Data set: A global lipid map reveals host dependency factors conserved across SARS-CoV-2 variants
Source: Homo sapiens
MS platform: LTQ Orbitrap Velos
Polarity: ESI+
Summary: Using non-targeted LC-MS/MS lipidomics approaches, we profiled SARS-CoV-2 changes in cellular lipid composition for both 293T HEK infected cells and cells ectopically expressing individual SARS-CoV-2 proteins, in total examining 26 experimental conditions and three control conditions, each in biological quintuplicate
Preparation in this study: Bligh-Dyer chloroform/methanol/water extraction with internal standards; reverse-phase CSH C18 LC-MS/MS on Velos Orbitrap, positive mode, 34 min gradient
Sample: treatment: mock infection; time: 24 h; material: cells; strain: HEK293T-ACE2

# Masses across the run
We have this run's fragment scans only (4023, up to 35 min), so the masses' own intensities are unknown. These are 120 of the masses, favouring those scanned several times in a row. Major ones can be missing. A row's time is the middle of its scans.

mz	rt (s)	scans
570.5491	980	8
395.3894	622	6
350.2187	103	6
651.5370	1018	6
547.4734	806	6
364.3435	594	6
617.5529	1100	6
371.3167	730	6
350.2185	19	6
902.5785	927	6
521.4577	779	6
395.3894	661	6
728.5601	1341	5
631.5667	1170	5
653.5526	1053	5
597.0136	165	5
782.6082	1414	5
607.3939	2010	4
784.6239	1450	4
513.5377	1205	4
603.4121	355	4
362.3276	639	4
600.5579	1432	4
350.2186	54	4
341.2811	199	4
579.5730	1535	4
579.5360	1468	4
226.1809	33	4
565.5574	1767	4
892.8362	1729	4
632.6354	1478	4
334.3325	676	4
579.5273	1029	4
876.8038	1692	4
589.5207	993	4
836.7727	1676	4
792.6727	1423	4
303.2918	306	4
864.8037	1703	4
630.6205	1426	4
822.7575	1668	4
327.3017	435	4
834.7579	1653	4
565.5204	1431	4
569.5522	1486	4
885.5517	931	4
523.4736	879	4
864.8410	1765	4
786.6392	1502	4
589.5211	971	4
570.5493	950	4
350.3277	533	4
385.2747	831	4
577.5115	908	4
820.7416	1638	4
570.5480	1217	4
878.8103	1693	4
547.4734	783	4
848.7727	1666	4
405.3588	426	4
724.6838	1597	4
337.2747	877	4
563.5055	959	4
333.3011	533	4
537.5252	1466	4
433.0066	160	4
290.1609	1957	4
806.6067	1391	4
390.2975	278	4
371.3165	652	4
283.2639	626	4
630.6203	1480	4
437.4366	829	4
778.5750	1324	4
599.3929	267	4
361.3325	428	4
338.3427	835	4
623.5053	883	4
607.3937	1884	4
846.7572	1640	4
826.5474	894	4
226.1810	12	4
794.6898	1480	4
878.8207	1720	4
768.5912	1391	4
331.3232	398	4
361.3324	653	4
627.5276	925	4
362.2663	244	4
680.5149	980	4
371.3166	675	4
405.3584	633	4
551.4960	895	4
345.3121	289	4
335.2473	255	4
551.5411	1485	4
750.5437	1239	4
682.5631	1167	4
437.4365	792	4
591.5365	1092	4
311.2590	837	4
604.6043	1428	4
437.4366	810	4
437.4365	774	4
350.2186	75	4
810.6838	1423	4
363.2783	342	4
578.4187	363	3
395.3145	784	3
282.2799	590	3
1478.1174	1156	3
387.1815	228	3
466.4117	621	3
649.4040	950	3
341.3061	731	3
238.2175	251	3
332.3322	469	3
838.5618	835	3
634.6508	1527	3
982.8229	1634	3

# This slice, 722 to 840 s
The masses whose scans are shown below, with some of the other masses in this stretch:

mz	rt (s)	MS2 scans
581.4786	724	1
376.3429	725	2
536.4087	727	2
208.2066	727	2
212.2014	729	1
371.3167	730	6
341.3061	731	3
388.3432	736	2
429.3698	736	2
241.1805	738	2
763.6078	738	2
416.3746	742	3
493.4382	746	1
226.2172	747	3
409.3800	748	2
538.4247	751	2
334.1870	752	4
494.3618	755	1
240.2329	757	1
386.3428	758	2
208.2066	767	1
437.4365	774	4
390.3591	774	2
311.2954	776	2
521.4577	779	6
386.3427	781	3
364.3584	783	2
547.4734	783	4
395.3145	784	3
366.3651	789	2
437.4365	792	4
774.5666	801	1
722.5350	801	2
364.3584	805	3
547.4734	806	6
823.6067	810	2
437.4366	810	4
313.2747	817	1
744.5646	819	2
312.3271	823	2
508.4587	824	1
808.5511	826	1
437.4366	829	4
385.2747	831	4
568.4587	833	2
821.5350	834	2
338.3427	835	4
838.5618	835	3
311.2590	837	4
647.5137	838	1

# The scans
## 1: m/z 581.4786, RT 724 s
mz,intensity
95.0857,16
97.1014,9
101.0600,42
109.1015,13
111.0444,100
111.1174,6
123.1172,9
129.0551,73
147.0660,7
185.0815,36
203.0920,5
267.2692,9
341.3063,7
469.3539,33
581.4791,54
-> Tentative formulas, best first: C35H65O6+, score 0.70. Under C35H65O6+: assigned product ions: 469.3539 C27H49O6+, 341.3063 C21H41O3+, 267.2692 C18H35O+, 203.0920 C9H15O5+, 185.0815 C9H13O4+, 147.0660 C6H11O4+, 129.0551 C6H9O3+, 123.1172 C9H15+, 111.1174 C8H15+, 111.0444 C6H7O2+, 109.1015 C8H13+, 101.0600 C5H9O2+, 97.1014 C7H13+, 95.0857 C7H11+.

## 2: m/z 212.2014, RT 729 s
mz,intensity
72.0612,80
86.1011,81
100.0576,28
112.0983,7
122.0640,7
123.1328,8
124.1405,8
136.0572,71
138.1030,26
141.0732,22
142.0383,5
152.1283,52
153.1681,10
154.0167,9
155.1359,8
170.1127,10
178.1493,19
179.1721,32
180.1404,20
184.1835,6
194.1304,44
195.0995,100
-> Tentative composition C13H26NO+. Some main peaks are unassigned, so the spectrum may be mixed.

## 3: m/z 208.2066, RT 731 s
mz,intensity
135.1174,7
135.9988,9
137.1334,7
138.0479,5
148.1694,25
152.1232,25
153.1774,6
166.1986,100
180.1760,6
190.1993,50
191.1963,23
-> Tentative composition C14H26N+. Some main peaks are unassigned, so the spectrum may be mixed.

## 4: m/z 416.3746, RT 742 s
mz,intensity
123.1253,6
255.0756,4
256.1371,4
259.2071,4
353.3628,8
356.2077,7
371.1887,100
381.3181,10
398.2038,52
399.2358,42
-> Tentative composition C24H50NO4+. A better scan would help confirm this. Some main peaks are unassigned, so the spectrum may be mixed.

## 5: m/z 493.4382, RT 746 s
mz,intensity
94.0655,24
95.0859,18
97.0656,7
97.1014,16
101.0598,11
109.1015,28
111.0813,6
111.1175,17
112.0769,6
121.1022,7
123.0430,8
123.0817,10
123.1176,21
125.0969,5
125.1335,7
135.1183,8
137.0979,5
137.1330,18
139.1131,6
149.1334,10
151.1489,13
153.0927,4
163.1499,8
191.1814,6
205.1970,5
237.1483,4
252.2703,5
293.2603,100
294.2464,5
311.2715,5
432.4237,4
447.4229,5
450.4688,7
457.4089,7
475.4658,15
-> Tentative composition C30H57N2O3+. A better scan would help confirm this. Confidence 0.52.
Peak assignments: 94.0655 C6H8N+; 95.0859 C7H11+; 97.0656 C6H9O+; 97.1014 C7H13+; 101.0598 C5H9O2+; 109.1015 C8H13+; 111.0813 C7H11O+; 111.1175 C8H15+; 112.0769 C6H10NO+; 121.1022 C9H13+; 123.0817 C8H11O+; 123.1176 C9H15+; 125.0969 C8H13O+; 125.1335 C9H17+; 135.1183 C10H15+; 137.1330 C10H17+; 139.1131 C9H15O+; 149.1334 C11H17+; 151.1489 C11H19+; 191.1814 C14H23+; 205.1970 C15H25+; 237.1483 C14H21O3+; 252.2703 C17H34N+; 293.2603 C18H33N2O+; 311.2715 C18H35N2O2+; 432.4237 C29H54NO+ (CH3NO2 lost)

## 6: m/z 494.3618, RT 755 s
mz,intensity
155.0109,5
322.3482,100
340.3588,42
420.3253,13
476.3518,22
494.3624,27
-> Lipid LPE O-20:1 (C25H52NO6P, [M+H]+); chains and positions are not fixed. Confidence 0.91.
Peak assignments: 155.0109 C3H8O5P+; 322.3482 C22H44N+; 340.3588 C22H46NO+; 420.3253 C22H47NO4P+ (C3H6O2 lost); 476.3518 C25H51NO5P+ (H2O lost); 494.3624 C25H53NO6P+ (precursor)

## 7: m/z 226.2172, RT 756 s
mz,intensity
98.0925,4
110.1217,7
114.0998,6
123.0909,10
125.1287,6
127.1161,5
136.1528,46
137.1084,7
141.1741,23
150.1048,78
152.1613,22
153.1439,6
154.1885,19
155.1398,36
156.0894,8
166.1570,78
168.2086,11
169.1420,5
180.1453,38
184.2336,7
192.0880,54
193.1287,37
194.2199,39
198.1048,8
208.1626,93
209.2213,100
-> Tentative composition C14H28NO+. A better scan would help confirm this. Some main peaks are unassigned, so the spectrum may be mixed.

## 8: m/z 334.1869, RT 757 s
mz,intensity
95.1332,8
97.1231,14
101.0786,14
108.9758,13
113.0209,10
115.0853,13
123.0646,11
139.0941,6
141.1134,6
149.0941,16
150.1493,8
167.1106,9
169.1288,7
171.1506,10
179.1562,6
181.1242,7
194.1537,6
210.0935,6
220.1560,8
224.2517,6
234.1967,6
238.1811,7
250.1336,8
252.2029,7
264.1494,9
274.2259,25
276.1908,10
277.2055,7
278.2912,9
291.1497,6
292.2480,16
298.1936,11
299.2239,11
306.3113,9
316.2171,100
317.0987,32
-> Low-mass fragments fit 171.1506 C9H19N2O+, 141.1134 C6H13N4+.

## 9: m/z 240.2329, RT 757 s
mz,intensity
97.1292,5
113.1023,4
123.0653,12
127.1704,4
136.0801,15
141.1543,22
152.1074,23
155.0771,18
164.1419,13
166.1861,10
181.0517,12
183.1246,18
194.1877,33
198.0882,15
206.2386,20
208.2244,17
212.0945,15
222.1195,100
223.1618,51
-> Tentative composition C15H30NO+. Some main peaks are unassigned, so the spectrum may be mixed.

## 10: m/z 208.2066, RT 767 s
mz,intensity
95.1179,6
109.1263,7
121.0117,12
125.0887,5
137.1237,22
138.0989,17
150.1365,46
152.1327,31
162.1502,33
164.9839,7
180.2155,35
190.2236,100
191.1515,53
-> Tentative composition C14H26N+. Some main peaks are unassigned, so the spectrum may be mixed.

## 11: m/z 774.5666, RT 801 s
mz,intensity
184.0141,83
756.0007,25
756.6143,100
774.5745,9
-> Tentative composition C42H81NO9P+. Some main peaks are unassigned, so the spectrum may be mixed.

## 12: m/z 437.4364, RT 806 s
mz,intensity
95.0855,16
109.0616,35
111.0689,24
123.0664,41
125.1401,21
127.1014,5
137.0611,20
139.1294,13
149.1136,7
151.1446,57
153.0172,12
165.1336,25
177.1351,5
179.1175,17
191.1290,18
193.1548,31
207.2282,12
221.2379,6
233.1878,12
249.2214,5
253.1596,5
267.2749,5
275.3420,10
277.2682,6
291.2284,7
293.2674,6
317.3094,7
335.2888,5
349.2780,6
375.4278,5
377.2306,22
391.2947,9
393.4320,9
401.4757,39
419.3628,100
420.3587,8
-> Ion formula C29H57O2+; adduct and structure open. A better scan would help confirm this. Some main peaks are unassigned, so the spectrum may be mixed.

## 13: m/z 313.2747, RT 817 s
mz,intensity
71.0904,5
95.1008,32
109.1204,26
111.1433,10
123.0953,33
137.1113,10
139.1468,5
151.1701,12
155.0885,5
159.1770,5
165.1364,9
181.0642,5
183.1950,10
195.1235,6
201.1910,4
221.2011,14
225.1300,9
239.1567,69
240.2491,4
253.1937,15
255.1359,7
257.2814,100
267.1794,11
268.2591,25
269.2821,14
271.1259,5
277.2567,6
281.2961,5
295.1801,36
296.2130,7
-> Tentative composition C19H37O3+. A better scan would help confirm this.

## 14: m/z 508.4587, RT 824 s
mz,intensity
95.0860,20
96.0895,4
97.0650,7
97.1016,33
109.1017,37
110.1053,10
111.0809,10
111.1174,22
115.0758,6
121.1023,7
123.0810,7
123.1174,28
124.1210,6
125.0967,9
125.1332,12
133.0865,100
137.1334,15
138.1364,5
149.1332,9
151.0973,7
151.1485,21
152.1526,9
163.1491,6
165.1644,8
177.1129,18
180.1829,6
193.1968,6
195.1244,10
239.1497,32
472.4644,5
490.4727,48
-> Likely formula C28H58O6 ([M+NH4]+, ion C28H62NO6+). Confidence 0.91. Class: Organooxygen compounds. A better scan would help confirm this.
Peak assignments: 95.0860 C7H11+; 97.0650 C6H9O+; 97.1016 C7H13+; 109.1017 C8H13+; 111.0809 C7H11O+; 111.1174 C8H15+; 115.0758 C6H11O2+; 121.1023 C9H13+; 123.0810 C8H11O+; 123.1174 C9H15+; 125.0967 C8H13O+; 125.1332 C9H17+; 137.1334 C10H17+; 149.1332 C11H17+; 151.0973 C6H15O4+; 151.1485 C11H19+; 163.1491 C12H19+; 165.1644 C12H21+; 193.1968 C14H25+; 195.1244 C8H19O5+; 239.1497 C10H23O6+
Candidates for C28H58O6 [M+NH4]+, with the chance of each: 2-[2-[2-[2-(2-octadecoxyethoxy)ethoxy]ethoxy]ethoxy]ethanol, CCCCCCCCCCCCCCCCCCOCCOCCOCCOCCOCCO (0.45); CCCCCCCCCCCCCCCCCCC(O)COCCOCCOCCOCCO (0.03); not listed (0.52)

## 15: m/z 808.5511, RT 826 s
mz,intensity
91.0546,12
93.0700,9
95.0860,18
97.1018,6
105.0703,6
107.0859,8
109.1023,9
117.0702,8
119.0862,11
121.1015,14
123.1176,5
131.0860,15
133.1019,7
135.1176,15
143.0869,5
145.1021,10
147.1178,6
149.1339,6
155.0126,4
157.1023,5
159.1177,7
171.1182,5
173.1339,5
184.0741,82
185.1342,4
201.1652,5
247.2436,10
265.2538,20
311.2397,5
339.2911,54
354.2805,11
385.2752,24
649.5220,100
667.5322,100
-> Losses from the precursor: C2H8NO4P to 667.5322. Low-mass fragments fit 173.1339 C13H17+, 159.1177 C12H15+, 149.1339 C11H17+, 147.1178 C11H15+, 145.1021 C11H13+, 135.1176 C10H15+, 133.1019 C10H13+, 131.0860 C10H11+, 123.1176 C9H15+, 121.1015 C9H13+, 119.0862 C9H11+, 117.0702 C9H9+, 109.1023 C8H13+, 107.0859 C8H11+, 105.0703 C8H9+, 97.1018 C7H13+, 95.0860 C7H11+, 93.0700 C7H9+, 91.0546 C7H7+.

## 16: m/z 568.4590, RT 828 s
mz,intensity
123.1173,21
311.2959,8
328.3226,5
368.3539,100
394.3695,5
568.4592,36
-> Likely formula C33H61NO6 ([M+H]+, ion C33H62NO6+). Confidence 0.82.
Peak assignments: 123.1173 C9H15+; 311.2959 C20H39O2+; 328.3226 C20H42NO2+; 368.3539 C23H46NO2+; 394.3695 C25H48NO2+; 568.4592 C33H62NO6+ (precursor)
Candidates for C33H61NO6 [M+H]+, with the chance of each: CCCCCCCCCCCCCCCCCC(=O)OCCN1C(C)(C)CC(OC(=O)CCC(=O)O)CC1(C)C (in silico) (0.21); not listed (0.79)

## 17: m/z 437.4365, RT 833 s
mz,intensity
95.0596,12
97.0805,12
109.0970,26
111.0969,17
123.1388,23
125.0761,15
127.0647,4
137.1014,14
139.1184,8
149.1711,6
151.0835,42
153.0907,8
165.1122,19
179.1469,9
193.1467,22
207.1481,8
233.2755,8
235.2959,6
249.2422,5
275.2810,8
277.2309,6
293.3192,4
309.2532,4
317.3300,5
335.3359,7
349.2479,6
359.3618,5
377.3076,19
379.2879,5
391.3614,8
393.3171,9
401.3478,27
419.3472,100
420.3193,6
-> Ion formula C29H57O2+; adduct and structure open. A better scan would help confirm this. Some main peaks are unassigned, so the spectrum may be mixed.

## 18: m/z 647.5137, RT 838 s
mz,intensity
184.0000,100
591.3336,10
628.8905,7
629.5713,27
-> Tentative composition C35H72N2O6P+. A better scan would help confirm this.

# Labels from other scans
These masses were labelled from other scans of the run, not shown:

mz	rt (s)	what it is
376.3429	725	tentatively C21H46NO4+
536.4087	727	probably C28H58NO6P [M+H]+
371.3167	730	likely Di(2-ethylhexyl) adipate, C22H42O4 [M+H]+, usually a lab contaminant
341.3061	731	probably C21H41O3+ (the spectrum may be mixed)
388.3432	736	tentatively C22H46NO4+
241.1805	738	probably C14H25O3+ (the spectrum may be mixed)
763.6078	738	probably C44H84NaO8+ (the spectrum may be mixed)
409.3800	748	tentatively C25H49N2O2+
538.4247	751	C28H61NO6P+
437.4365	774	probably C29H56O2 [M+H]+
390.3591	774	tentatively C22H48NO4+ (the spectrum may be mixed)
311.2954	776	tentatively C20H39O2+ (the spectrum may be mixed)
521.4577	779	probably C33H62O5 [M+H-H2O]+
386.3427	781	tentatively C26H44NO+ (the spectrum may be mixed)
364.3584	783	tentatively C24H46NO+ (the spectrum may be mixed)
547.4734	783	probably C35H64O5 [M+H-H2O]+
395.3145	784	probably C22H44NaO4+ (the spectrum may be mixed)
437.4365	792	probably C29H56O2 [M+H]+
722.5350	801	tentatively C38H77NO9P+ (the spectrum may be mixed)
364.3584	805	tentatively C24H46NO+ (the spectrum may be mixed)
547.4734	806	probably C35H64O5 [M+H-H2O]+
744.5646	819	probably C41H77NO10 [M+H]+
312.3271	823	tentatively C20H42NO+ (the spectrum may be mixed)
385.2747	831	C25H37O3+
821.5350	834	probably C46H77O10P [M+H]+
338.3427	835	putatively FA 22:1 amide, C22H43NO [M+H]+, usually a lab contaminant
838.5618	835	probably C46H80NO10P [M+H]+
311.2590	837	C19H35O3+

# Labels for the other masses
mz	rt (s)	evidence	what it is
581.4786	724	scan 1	unknown
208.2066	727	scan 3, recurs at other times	tentatively C14H26N+ (the spectrum may be mixed) (perhaps background, or a peak's tail)
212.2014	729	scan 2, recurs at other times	tentatively C13H26NO+ (the spectrum may be mixed) (perhaps background, or a peak's tail)
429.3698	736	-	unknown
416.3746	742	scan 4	tentatively C24H50NO4+ (the spectrum may be mixed)
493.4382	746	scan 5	tentatively C30H57N2O3+
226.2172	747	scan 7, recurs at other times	tentatively C14H28NO+ (the spectrum may be mixed) (perhaps background, or a peak's tail)
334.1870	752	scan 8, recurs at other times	unknown (perhaps background, or a peak's tail)
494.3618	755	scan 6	LPE O-20:1, C25H52NO6P [M+H]+
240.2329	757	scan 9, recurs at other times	tentatively C15H30NO+ (the spectrum may be mixed) (perhaps background, or a peak's tail)
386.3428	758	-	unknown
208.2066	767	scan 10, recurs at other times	tentatively C14H26N+ (the spectrum may be mixed) (perhaps background, or a peak's tail)
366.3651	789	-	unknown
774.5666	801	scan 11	tentatively C42H81NO9P+ (the spectrum may be mixed)
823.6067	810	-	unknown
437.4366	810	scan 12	probably C29H57O2+ (the spectrum may be mixed)
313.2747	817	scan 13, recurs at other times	tentatively C19H37O3+ (perhaps background, or a peak's tail)
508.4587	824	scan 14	probably C28H58O6 [M+NH4]+
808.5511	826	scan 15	unknown
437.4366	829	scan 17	probably C29H57O2+ (the spectrum may be mixed)
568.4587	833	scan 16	probably C33H61NO6 [M+H]+
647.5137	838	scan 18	tentatively C35H72N2O6P+